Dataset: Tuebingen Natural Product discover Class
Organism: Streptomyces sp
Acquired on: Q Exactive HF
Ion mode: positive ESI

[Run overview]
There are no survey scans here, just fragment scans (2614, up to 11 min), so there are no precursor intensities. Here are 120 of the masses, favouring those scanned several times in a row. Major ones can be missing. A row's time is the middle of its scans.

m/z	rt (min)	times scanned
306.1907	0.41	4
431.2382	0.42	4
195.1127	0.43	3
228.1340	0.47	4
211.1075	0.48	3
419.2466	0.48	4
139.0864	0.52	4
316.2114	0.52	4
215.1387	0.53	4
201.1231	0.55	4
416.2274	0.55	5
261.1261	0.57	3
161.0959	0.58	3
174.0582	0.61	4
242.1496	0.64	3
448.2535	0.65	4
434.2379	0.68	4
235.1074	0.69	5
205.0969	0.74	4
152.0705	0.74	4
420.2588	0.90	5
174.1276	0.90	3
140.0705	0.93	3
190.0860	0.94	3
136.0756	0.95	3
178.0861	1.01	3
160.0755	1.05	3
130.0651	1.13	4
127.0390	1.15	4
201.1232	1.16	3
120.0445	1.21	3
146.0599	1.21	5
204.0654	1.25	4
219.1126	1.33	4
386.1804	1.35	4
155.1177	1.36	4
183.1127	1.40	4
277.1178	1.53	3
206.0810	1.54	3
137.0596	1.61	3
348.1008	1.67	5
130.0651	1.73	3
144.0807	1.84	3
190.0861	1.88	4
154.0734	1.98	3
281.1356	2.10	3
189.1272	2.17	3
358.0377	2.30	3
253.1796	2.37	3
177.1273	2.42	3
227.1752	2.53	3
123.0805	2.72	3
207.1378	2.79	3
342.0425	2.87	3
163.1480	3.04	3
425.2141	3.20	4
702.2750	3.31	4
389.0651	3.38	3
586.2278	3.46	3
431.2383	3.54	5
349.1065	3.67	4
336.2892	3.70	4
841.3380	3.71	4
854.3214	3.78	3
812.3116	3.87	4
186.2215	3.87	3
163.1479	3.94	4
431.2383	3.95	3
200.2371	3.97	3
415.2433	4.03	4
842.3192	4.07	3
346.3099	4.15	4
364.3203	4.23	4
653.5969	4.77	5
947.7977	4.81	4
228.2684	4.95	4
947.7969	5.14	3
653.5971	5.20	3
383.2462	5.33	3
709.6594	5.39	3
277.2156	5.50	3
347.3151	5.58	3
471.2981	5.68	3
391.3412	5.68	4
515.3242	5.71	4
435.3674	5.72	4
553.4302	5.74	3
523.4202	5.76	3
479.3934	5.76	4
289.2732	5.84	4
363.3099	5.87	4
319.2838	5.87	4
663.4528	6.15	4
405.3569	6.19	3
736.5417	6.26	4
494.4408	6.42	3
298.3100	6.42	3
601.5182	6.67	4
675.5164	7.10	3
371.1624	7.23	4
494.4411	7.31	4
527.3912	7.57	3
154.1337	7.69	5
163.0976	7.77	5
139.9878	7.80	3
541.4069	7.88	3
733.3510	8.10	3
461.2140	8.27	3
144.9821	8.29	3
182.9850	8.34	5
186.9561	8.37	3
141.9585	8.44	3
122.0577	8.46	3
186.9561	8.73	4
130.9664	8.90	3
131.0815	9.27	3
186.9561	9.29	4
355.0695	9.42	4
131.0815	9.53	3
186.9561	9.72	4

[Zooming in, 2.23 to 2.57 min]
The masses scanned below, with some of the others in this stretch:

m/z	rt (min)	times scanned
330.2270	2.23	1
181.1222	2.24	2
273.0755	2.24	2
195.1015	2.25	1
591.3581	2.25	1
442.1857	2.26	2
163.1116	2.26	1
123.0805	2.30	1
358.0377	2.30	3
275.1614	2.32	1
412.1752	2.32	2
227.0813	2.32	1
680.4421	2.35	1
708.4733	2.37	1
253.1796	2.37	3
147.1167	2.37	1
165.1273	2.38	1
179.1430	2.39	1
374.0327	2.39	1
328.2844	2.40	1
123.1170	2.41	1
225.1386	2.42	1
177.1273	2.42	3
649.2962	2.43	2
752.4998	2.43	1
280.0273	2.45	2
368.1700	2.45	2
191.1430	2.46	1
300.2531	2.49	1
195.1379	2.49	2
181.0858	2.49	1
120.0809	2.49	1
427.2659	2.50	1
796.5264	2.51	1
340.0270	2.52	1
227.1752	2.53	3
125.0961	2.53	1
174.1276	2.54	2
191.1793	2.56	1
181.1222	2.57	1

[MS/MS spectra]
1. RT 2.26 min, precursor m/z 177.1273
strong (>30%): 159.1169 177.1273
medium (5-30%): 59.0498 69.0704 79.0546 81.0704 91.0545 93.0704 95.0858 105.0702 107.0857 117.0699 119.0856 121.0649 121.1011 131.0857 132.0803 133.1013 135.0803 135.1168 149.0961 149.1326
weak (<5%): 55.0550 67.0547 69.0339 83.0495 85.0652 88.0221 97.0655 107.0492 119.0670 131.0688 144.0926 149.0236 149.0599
Ion formula C12H17O+; adduct and structure open. Confidence 1.00.
Peak formulas, by exact mass: m/z 55.0550 C4H7+; m/z 59.0498 C3H7O+; m/z 67.0547 C5H7+; m/z 69.0339 C4H5O+; m/z 69.0704 C5H9+; m/z 79.0546 C6H7+ loss of C6H10O; m/z 81.0704 C6H9+ loss of C6H8O; m/z 83.0495 C5H7O+ loss of C7H10; m/z 85.0652 C5H9O+ loss of C7H8; m/z 91.0545 C7H7+ loss of C5H10O; m/z 93.0704 C7H9+ loss of C5H8O; m/z 95.0858 C7H11+ loss of C5H6O; m/z 97.0655 C6H9O+ loss of C6H8; m/z 105.0702 C8H9+ loss of C4H8O; m/z 107.0492 C7H7O+ loss of C5H10; m/z 107.0857 C8H11+ loss of C4H6O; m/z 117.0699 C9H9+ loss of C3H8O; m/z 119.0856 C9H11+ loss of C3H6O; m/z 121.0649 C8H9O+ loss of C4H8; m/z 121.1011 C9H13+ loss of C3H4O; m/z 131.0857 C10H11+ loss of C2H6O; m/z 133.1013 C10H13+ loss of C2H4O; m/z 135.0803 C9H11O+ loss of C3H6; m/z 135.1168 C10H15+ loss of C2H2O; m/z 149.0961 C10H13O+ loss of C2H4; m/z 149.1326 C11H17+ loss of CO; m/z 159.1169 C12H15+ loss of H2O; m/z 177.1273 C12H17O+ (precursor)

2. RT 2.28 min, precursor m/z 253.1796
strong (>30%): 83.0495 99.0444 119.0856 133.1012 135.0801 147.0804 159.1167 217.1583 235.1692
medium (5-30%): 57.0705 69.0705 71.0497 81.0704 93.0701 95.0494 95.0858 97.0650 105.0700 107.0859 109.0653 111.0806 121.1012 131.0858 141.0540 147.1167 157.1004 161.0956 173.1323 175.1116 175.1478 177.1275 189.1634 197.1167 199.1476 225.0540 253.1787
Ion C15H25O3+, likely [M+H]+ of C15H24O3; structure open. Confidence 0.94.
Peak formulas, by exact mass: m/z 57.0705 C4H9+; m/z 69.0705 C5H9+; m/z 71.0497 C4H7O+; m/z 81.0704 C6H9+; m/z 83.0495 C5H7O+; m/z 93.0701 C7H9+; m/z 95.0494 C6H7O+; m/z 95.0858 C7H11+; m/z 97.0650 C6H9O+; m/z 99.0444 C5H7O2+; m/z 105.0700 C8H9+; m/z 107.0859 C8H11+; m/z 109.0653 C7H9O+; m/z 111.0806 C7H11O+; m/z 119.0856 C9H11+; m/z 121.1012 C9H13+; m/z 131.0858 C10H11+; m/z 133.1012 C10H13+; m/z 135.0801 C9H11O+; m/z 141.0540 C7H9O3+; m/z 147.1167 C11H15+; m/z 157.1004 C12H13+; m/z 159.1167 C12H15+; m/z 173.1323 C13H17+; m/z 175.1116 C12H15O+; m/z 175.1478 C13H19+ loss of C2H6O3; m/z 177.1275 C12H17O+ loss of C3H8O2; m/z 189.1634 C14H21+ loss of CH2O2 + H2O; m/z 197.1167 C11H17O3+ loss of C4H8; m/z 199.1476 C15H19+ loss of 3 H2O; m/z 217.1583 C15H21O+ loss of 2 H2O; m/z 235.1692 C15H23O2+ loss of H2O; m/z 253.1787 C15H25O3+ (precursor)

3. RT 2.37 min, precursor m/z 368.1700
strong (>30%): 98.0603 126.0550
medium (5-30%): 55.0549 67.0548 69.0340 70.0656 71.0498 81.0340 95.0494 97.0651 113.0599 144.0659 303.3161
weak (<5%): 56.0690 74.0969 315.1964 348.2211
Ion formula C18H26NO7+; adduct and structure open. Confidence 0.99.
Peak formulas, by exact mass: m/z 55.0549 C4H7+; m/z 67.0548 C5H7+; m/z 69.0340 C4H5O+; m/z 70.0656 C4H8N+; m/z 71.0498 C4H7O+; m/z 74.0969 C4H12N+; m/z 81.0340 C5H5O+; m/z 95.0494 C6H7O+; m/z 97.0651 C6H9O+; m/z 98.0603 C5H8NO+; m/z 113.0599 C6H9O2+; m/z 126.0550 C6H8NO2+; m/z 144.0659 C6H10NO3+

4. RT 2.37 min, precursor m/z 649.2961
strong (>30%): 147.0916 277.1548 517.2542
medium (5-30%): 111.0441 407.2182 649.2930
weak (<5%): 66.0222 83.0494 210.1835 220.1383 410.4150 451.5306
Candidate ion formulas, none certain: C32H45N2O12+, score 0.26. Losses from the precursor: C5H8O4 to 517.2542. Fragments with one fitting formula: 147.0916 C9H11N2+, 111.0441 C6H7O2+.

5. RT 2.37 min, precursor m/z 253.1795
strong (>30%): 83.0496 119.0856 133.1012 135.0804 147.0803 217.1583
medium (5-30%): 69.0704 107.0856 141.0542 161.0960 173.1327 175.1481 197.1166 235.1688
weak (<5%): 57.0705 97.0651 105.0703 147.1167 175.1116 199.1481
Ion C15H25O3+, likely [M+H]+ of C15H24O3; structure open. Confidence 0.96.
Peak formulas, by exact mass: m/z 57.0705 C4H9+; m/z 69.0704 C5H9+; m/z 83.0496 C5H7O+; m/z 97.0651 C6H9O+; m/z 107.0856 C8H11+; m/z 119.0856 C9H11+; m/z 133.1012 C10H13+; m/z 135.0804 C9H11O+; m/z 141.0542 C7H9O3+; m/z 173.1327 C13H17+; m/z 175.1481 C13H19+ loss of C2H6O3; m/z 197.1166 C11H17O3+ loss of C4H8; m/z 217.1583 C15H21O+ loss of 2 H2O; m/z 235.1688 C15H23O2+ loss of H2O

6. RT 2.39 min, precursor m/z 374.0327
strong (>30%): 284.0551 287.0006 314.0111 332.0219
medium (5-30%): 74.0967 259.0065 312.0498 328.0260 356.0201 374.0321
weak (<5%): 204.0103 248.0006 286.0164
Candidate ion formulas, none certain: C17H12NO7S+, score 0.50. The first would be C17H11NO7S as [M+H]+. Assuming C17H12NO7S+: peaks explained: 332.0219 C15H10NO6S+, 314.0111 C15H8NO5S+, 312.0498 C16H10NO6+, 284.0551 C15H10NO5+, 259.0065 C13H7O4S+, 248.0006 C11H6NO4S+. Losses from the precursor: C2H2O to 332.0219, C2H4O2 to 314.0111.

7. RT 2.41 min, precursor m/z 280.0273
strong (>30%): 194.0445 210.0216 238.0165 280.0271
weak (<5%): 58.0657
Formula only (level 4): C12H9NO5S, [M+H]+.
Peak formulas, by exact mass: m/z 194.0445 C9H8NO4+ loss of C3H2OS; m/z 210.0216 C9H8NO3S+ loss of C3H2O2; m/z 238.0165 C10H8NO4S+ loss of C2H2O; m/z 280.0271 C12H10NO5S+ (precursor)

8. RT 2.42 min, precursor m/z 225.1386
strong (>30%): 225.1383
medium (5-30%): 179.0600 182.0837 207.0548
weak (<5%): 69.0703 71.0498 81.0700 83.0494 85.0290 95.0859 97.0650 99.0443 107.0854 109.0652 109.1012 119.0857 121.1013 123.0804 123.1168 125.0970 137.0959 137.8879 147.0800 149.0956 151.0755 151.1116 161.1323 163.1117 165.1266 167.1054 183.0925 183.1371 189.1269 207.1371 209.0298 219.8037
Fragments with one fitting formula: 161.1323 C12H17+, 123.1168 C9H15+, 121.1013 C9H13+, 119.0857 C9H11+, 109.1012 C8H13+, 107.0854 C8H11+, 81.0700 C6H9+.

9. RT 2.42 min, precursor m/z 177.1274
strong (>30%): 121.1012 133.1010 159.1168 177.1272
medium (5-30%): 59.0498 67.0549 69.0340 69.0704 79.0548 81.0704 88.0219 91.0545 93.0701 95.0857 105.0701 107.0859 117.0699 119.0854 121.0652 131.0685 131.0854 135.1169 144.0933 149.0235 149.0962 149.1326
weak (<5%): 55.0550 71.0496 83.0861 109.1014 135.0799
Ion formula C12H17O+; adduct and structure open. Confidence 1.00.
Peak formulas, by exact mass: m/z 55.0550 C4H7+; m/z 59.0498 C3H7O+; m/z 67.0549 C5H7+; m/z 69.0340 C4H5O+; m/z 69.0704 C5H9+; m/z 71.0496 C4H7O+; m/z 79.0548 C6H7+ loss of C6H10O; m/z 81.0704 C6H9+ loss of C6H8O; m/z 83.0861 C6H11+ loss of C6H6O; m/z 91.0545 C7H7+ loss of C5H10O; m/z 93.0701 C7H9+ loss of C5H8O; m/z 95.0857 C7H11+ loss of C5H6O; m/z 105.0701 C8H9+ loss of C4H8O; m/z 107.0859 C8H11+ loss of C4H6O; m/z 109.1014 C8H13+ loss of C4H4O; m/z 117.0699 C9H9+ loss of C3H8O; m/z 119.0854 C9H11+ loss of C3H6O; m/z 121.0652 C8H9O+ loss of C4H8; m/z 121.1012 C9H13+ loss of C3H4O; m/z 131.0854 C10H11+ loss of C2H6O; m/z 133.1010 C10H13+ loss of C2H4O; m/z 135.0799 C9H11O+ loss of C3H6; m/z 135.1169 C10H15+ loss of C2H2O; m/z 144.0933 C11H12+•; m/z 149.0962 C10H13O+ loss of C2H4; m/z 149.1326 C11H17+ loss of CO; m/z 159.1168 C12H15+ loss of H2O; m/z 177.1272 C12H17O+ (precursor)

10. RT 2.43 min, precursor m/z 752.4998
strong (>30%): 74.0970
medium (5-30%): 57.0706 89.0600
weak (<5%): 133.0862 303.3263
Fragments with one fitting formula: 89.0600 C4H9O2+, 74.0970 C4H12N+.

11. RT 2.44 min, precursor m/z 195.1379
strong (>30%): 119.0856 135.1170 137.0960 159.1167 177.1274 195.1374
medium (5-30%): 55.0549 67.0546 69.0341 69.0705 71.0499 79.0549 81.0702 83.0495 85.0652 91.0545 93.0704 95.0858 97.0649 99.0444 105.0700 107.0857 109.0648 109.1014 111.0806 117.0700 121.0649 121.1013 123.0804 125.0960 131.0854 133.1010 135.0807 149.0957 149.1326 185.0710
Ion formula C12H19O2+; adduct and structure open. Confidence 1.00.
Peak formulas, by exact mass: m/z 55.0549 C4H7+; m/z 67.0546 C5H7+; m/z 69.0341 C4H5O+; m/z 69.0705 C5H9+; m/z 71.0499 C4H7O+; m/z 79.0549 C6H7+; m/z 81.0702 C6H9+; m/z 83.0495 C5H7O+; m/z 85.0652 C5H9O+; m/z 91.0545 C7H7+; m/z 93.0704 C7H9+; m/z 95.0858 C7H11+; m/z 97.0649 C6H9O+ loss of C6H10O; m/z 99.0444 C5H7O2+ loss of C7H12; m/z 105.0700 C8H9+ loss of C4H10O2; m/z 107.0857 C8H11+ loss of C4H8O2; m/z 109.0648 C7H9O+ loss of C5H10O; m/z 109.1014 C8H13+ loss of C4H6O2; m/z 111.0806 C7H11O+ loss of C5H8O; m/z 117.0700 C9H9+; m/z 119.0856 C9H11+ loss of C3H8O2; m/z 121.0649 C8H9O+ loss of C4H10O; m/z 121.1013 C9H13+ loss of C3H6O2; m/z 123.0804 C8H11O+ loss of C4H8O; m/z 125.0960 C8H13O+ loss of C4H6O; m/z 131.0854 C10H11+; m/z 133.1010 C10H13+ loss of C2H6O2; m/z 135.0807 C9H11O+ loss of C3H8O; m/z 135.1170 C10H15+ loss of C2H4O2; m/z 137.0960 C9H13O+ loss of C3H6O; m/z 149.0957 C10H13O+ loss of C2H6O; m/z 149.1326 C11H17+ loss of CH2O2; m/z 159.1167 C12H15+ loss of 2 H2O; m/z 177.1274 C12H17O+ loss of H2O; m/z 195.1374 C12H19O2+ (precursor)

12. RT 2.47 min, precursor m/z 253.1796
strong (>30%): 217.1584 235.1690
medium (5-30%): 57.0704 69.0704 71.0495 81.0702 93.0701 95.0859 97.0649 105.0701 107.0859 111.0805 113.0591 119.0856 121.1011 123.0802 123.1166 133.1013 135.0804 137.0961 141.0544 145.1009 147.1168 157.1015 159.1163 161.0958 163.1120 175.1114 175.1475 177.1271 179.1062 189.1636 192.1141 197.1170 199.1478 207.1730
Ion C15H25O3+, likely [M+H]+ of C15H24O3; structure open. Confidence 0.92.
Peak formulas, by exact mass: m/z 57.0704 C4H9+; m/z 69.0704 C5H9+; m/z 71.0495 C4H7O+; m/z 81.0702 C6H9+; m/z 93.0701 C7H9+; m/z 95.0859 C7H11+; m/z 97.0649 C6H9O+; m/z 105.0701 C8H9+; m/z 107.0859 C8H11+; m/z 111.0805 C7H11O+; m/z 113.0591 C6H9O2+; m/z 119.0856 C9H11+; m/z 121.1011 C9H13+; m/z 123.0802 C8H11O+; m/z 123.1166 C9H15+; m/z 133.1013 C10H13+; m/z 135.0804 C9H11O+; m/z 137.0961 C9H13O+; m/z 141.0544 C7H9O3+; m/z 147.1168 C11H15+; m/z 157.1015 C12H13+; m/z 159.1163 C12H15+; m/z 163.1120 C11H15O+ loss of C4H10O2; m/z 175.1114 C12H15O+; m/z 175.1475 C13H19+ loss of C2H6O3; m/z 177.1271 C12H17O+ loss of C3H8O2; m/z 179.1062 C11H15O2+ loss of C4H10O; m/z 189.1636 C14H21+ loss of CH2O2 + H2O; m/z 197.1170 C11H17O3+ loss of C4H8; m/z 199.1478 C15H19+ loss of 3 H2O; m/z 217.1584 C15H21O+ loss of 2 H2O; m/z 235.1690 C15H23O2+ loss of H2O

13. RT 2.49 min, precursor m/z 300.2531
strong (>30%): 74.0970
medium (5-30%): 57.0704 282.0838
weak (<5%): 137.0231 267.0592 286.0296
Ion formula C17H34NO3+; adduct and structure open. Confidence 0.94.
Peak formulas, by exact mass: m/z 57.0704 C4H9+; m/z 74.0970 C4H12N+

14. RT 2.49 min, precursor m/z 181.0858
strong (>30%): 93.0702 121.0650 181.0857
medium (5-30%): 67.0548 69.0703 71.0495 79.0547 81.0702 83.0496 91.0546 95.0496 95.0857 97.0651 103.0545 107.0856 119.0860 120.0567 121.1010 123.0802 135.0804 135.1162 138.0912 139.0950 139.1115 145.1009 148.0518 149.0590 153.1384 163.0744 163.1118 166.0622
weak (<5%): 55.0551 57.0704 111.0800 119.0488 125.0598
Ion formula C10H13O3+; adduct and structure open. Confidence 1.00.
Peak formulas, by exact mass: m/z 55.0551 C4H7+; m/z 57.0704 C4H9+; m/z 67.0548 C5H7+; m/z 69.0703 C5H9+; m/z 71.0495 C4H7O+; m/z 79.0547 C6H7+; m/z 81.0702 C6H9+; m/z 83.0496 C5H7O+ loss of C5H6O2; m/z 91.0546 C7H7+ loss of C3H6O3; m/z 93.0702 C7H9+ loss of C3H4O3; m/z 95.0496 C6H7O+ loss of C4H6O2; m/z 95.0857 C7H11+ loss of C3H2O3; m/z 97.0651 C6H9O+ loss of C4H4O2; m/z 103.0545 C8H7+ loss of C2H6O3; m/z 107.0856 C8H11+ loss of C2H2O3; m/z 111.0800 C7H11O+ loss of C3H2O2; m/z 119.0488 C8H7O+ loss of C2H6O2; m/z 119.0860 C9H11+ loss of CH2O3; m/z 120.0567 C8H8O+•; m/z 121.0650 C8H9O+ loss of C2H4O2; m/z 123.0802 C8H11O+ loss of C2H2O2; m/z 125.0598 C7H9O2+ loss of C3H4O; m/z 135.0804 C9H11O+ loss of CH2O2; m/z 148.0518 C9H8O2+•; m/z 149.0590 C9H9O2+ loss of CH4O; m/z 166.0622 C9H10O3+•; m/z 181.0857 C10H13O3+ (precursor)

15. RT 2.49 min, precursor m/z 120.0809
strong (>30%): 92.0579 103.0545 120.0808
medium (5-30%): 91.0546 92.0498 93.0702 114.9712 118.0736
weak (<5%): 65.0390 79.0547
Losses from the precursor: NH3 to 103.0545, HCN to 93.0702, C2H4 to 92.0498. Fragments with one fitting formula: 103.0545 C8H7+, 93.0702 C7H9+, 92.0498 C6H6N+, 91.0546 C7H7+, 79.0547 C6H7+, 65.0390 C5H5+. Possible markers: 91.0546 (benzyl or tropylium).

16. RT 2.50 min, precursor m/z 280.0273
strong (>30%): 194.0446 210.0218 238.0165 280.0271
Formula C12H9NO5S ([M+H]+), rings plus double bonds: 9. No structure assigned.
Peak formulas, by exact mass: m/z 194.0446 C9H8NO4+ loss of C3H2OS; m/z 210.0218 C9H8NO3S+ loss of C3H2O2; m/z 238.0165 C10H8NO4S+ loss of C2H2O; m/z 280.0271 C12H10NO5S+ (precursor)

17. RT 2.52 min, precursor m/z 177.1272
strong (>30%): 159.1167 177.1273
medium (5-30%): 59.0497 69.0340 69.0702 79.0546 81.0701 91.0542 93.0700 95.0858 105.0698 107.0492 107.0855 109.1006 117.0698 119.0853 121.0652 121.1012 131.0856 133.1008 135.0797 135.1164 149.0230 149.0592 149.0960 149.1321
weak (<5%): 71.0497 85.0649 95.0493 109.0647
Ion formula C12H17O+; adduct and structure open. Confidence 1.00.
Peak formulas, by exact mass: m/z 59.0497 C3H7O+; m/z 69.0340 C4H5O+; m/z 69.0702 C5H9+; m/z 71.0497 C4H7O+; m/z 79.0546 C6H7+ loss of C6H10O; m/z 81.0701 C6H9+ loss of C6H8O; m/z 85.0649 C5H9O+ loss of C7H8; m/z 91.0542 C7H7+ loss of C5H10O; m/z 93.0700 C7H9+ loss of C5H8O; m/z 95.0493 C6H7O+ loss of C6H10; m/z 95.0858 C7H11+ loss of C5H6O; m/z 105.0698 C8H9+ loss of C4H8O; m/z 107.0492 C7H7O+ loss of C5H10; m/z 107.0855 C8H11+ loss of C4H6O; m/z 109.0647 C7H9O+ loss of C5H8; m/z 109.1006 C8H13+ loss of C4H4O; m/z 117.0698 C9H9+ loss of C3H8O; m/z 119.0853 C9H11+ loss of C3H6O; m/z 121.0652 C8H9O+ loss of C4H8; m/z 121.1012 C9H13+ loss of C3H4O; m/z 131.0856 C10H11+ loss of C2H6O; m/z 133.1008 C10H13+ loss of C2H4O; m/z 135.0797 C9H11O+ loss of C3H6; m/z 135.1164 C10H15+ loss of C2H2O; m/z 149.0960 C10H13O+ loss of C2H4; m/z 149.1321 C11H17+ loss of CO; m/z 159.1167 C12H15+ loss of H2O; m/z 177.1273 C12H17O+ (precursor)

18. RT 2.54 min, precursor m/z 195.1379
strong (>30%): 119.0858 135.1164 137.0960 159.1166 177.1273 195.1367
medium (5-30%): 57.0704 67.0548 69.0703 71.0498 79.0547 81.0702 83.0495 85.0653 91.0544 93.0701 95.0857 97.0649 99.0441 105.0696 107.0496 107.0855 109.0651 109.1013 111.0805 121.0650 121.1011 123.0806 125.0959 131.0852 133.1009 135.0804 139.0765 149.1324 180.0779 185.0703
Ion formula C12H19O2+; adduct and structure open. Confidence 1.00.
Peak formulas, by exact mass: m/z 57.0704 C4H9+; m/z 67.0548 C5H7+; m/z 69.0703 C5H9+; m/z 71.0498 C4H7O+; m/z 79.0547 C6H7+; m/z 81.0702 C6H9+; m/z 83.0495 C5H7O+; m/z 85.0653 C5H9O+; m/z 91.0544 C7H7+; m/z 93.0701 C7H9+; m/z 95.0857 C7H11+; m/z 97.0649 C6H9O+ loss of C6H10O; m/z 99.0441 C5H7O2+ loss of C7H12; m/z 105.0696 C8H9+ loss of C4H10O2; m/z 107.0496 C7H7O+ loss of C5H12O; m/z 107.0855 C8H11+ loss of C4H8O2; m/z 109.0651 C7H9O+ loss of C5H10O; m/z 109.1013 C8H13+ loss of C4H6O2; m/z 111.0805 C7H11O+ loss of C5H8O; m/z 119.0858 C9H11+ loss of C3H8O2; m/z 121.0650 C8H9O+ loss of C4H10O; m/z 121.1011 C9H13+ loss of C3H6O2; m/z 123.0806 C8H11O+ loss of C4H8O; m/z 125.0959 C8H13O+ loss of C4H6O; m/z 131.0852 C10H11+; m/z 133.1009 C10H13+ loss of C2H6O2; m/z 135.0804 C9H11O+ loss of C3H8O; m/z 135.1164 C10H15+ loss of C2H4O2; m/z 137.0960 C9H13O+ loss of C3H6O; m/z 149.1324 C11H17+ loss of CH2O2; m/z 159.1166 C12H15+ loss of 2 H2O; m/z 177.1273 C12H17O+ loss of H2O; m/z 195.1367 C12H19O2+ (precursor)

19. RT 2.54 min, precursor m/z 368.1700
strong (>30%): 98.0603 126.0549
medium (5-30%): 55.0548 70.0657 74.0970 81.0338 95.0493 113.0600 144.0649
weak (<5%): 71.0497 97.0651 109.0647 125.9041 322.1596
Ion formula C18H26NO7+; adduct and structure open. Confidence 0.99.
Peak formulas, by exact mass: m/z 55.0548 C4H7+; m/z 70.0657 C4H8N+; m/z 71.0497 C4H7O+; m/z 74.0970 C4H12N+; m/z 81.0338 C5H5O+; m/z 95.0493 C6H7O+; m/z 97.0651 C6H9O+; m/z 98.0603 C5H8NO+; m/z 113.0600 C6H9O2+; m/z 126.0549 C6H8NO2+; m/z 144.0649 C6H10NO3+

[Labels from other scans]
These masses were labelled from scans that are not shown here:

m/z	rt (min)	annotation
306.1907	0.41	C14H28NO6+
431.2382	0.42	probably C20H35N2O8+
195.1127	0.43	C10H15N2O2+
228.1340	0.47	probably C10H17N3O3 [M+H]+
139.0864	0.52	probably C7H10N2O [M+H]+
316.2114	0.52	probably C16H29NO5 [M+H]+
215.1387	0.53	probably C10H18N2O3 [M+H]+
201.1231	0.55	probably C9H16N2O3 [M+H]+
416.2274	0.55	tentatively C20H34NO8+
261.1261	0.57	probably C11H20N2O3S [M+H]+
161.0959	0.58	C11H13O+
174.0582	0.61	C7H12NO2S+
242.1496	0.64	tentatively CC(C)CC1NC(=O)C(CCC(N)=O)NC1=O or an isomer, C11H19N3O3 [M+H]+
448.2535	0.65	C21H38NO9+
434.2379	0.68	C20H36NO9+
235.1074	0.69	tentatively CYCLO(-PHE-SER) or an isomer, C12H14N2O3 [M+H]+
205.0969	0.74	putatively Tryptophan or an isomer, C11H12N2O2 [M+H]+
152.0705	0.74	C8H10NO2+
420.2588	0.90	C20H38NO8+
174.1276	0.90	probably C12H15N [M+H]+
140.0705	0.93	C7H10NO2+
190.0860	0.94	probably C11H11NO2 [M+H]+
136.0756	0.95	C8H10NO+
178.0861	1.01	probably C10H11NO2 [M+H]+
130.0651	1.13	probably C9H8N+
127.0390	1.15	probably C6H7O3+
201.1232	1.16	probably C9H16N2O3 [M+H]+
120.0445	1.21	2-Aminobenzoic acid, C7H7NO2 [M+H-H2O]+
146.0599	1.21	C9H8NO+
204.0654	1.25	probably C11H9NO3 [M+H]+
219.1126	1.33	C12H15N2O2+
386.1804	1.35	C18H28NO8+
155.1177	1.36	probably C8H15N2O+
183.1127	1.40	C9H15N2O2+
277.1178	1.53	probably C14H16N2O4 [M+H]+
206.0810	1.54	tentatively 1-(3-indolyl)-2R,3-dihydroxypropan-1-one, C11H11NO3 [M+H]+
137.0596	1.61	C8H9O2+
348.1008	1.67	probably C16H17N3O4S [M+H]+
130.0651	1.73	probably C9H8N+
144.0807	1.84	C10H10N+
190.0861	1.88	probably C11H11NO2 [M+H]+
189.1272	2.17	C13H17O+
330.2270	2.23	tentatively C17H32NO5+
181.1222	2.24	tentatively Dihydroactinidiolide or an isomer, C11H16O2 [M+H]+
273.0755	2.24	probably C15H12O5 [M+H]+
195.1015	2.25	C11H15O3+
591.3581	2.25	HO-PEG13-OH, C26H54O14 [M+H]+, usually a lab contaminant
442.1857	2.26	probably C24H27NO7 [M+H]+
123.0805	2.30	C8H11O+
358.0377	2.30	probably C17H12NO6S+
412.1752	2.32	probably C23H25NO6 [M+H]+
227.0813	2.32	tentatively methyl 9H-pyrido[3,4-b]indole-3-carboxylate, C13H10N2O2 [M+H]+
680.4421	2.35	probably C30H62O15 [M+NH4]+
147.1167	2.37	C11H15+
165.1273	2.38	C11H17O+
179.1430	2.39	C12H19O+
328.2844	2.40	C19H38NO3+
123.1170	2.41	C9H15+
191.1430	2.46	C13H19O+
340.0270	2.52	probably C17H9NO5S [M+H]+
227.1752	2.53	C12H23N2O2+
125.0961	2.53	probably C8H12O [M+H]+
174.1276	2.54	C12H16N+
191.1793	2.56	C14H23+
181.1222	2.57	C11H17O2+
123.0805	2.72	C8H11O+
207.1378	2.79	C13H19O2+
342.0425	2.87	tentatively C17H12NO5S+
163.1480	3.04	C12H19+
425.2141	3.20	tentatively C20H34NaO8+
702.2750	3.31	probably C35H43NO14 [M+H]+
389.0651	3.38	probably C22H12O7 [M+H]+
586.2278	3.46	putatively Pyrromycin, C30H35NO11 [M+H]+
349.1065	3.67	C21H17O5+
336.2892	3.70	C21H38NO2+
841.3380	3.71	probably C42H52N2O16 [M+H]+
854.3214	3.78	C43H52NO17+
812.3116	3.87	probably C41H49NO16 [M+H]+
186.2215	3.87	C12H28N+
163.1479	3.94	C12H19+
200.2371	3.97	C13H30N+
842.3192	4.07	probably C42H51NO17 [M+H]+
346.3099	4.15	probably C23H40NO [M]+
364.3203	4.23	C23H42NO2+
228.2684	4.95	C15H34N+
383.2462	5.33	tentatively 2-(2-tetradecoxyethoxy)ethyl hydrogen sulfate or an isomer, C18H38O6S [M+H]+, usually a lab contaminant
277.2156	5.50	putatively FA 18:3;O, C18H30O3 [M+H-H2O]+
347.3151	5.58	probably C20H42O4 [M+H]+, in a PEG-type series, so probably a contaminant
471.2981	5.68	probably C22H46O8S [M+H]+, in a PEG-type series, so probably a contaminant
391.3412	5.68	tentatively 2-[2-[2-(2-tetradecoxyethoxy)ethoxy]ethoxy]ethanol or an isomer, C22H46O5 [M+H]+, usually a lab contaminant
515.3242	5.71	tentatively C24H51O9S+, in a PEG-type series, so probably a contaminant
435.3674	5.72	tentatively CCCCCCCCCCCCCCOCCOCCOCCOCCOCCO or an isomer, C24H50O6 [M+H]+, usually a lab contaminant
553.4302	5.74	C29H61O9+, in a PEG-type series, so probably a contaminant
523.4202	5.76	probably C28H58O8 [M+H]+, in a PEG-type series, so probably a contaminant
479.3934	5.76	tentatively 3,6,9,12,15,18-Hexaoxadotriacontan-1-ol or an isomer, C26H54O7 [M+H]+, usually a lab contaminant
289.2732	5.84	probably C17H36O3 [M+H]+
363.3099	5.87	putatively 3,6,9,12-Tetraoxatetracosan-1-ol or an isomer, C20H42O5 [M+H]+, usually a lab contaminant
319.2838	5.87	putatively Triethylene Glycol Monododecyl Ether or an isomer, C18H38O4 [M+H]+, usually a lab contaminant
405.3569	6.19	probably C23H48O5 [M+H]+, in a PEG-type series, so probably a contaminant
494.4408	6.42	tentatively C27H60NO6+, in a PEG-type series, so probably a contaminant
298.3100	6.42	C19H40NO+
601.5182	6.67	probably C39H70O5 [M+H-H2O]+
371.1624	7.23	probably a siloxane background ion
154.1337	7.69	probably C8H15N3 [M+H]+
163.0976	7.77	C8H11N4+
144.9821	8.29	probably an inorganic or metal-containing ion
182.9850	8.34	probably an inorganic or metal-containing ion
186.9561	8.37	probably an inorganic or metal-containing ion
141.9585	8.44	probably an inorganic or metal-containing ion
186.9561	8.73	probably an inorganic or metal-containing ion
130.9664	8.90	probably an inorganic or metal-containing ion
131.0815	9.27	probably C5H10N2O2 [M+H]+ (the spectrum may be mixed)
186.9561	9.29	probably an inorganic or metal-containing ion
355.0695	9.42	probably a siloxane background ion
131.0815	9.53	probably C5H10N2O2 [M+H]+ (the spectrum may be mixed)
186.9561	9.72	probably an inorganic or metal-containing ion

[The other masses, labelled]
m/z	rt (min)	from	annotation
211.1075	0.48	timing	probably [M+H-NH3]+ of the molecule that gives 228.1340 (C10H17N3O3)
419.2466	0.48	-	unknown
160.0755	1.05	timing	probably [M+H-H2O]+ of the molecule that gives 178.0861 (C10H11NO2)
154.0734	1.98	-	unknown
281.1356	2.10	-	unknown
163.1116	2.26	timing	probably [M+H-H2O]+ of the molecule that gives 181.1222 (tentatively Dihydroactinidiolide or an isomer)
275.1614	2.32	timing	probably [M+Na]+ of the molecule that gives 253.1796 (C15H24O3)
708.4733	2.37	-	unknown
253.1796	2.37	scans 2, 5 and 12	probably C15H24O3 [M+H]+
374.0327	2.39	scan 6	unknown
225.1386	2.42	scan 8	unknown
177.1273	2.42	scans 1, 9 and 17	C12H17O+
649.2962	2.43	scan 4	unknown
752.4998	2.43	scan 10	unknown
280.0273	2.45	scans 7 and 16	probably C12H9NO5S [M+H]+
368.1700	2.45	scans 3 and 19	C18H26NO7+
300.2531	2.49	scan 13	C17H34NO3+
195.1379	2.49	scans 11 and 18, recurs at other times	C12H19O2+ (perhaps background, or a peak's tail)
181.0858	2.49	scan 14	C10H13O3+
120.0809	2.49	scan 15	unknown
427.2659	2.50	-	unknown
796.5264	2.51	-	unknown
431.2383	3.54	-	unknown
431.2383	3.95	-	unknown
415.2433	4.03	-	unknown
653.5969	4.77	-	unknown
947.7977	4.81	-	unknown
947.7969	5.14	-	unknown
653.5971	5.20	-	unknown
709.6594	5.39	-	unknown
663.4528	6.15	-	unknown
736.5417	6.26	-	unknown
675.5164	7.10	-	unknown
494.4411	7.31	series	probably an ethoxylated polymer, in a series 44.026 Da apart in neutral mass
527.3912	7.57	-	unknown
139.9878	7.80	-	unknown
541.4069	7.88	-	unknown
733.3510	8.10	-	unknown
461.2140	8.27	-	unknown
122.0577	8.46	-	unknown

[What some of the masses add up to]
- At 0.47 min, 2 masses probably come from one molecule, C10H17N3O3: 228.1340 [M+H]+ and 211.1075 [M+H-NH3]+.
- At 1.01 min, 2 masses probably come from one molecule, C10H11NO2: 178.0861 [M+H]+ and 160.0755 [M+H-H2O]+.
- At 2.24 min, 2 masses probably come from one molecule, tentatively Dihydroactinidiolide or an isomer (C11H16O2): 181.1222 [M+H]+ and 163.1116 [M+H-H2O]+.
- At 2.37 min, 2 masses probably come from one molecule, C15H24O3: 253.1796 [M+H]+ and 275.1614 [M+Na]+.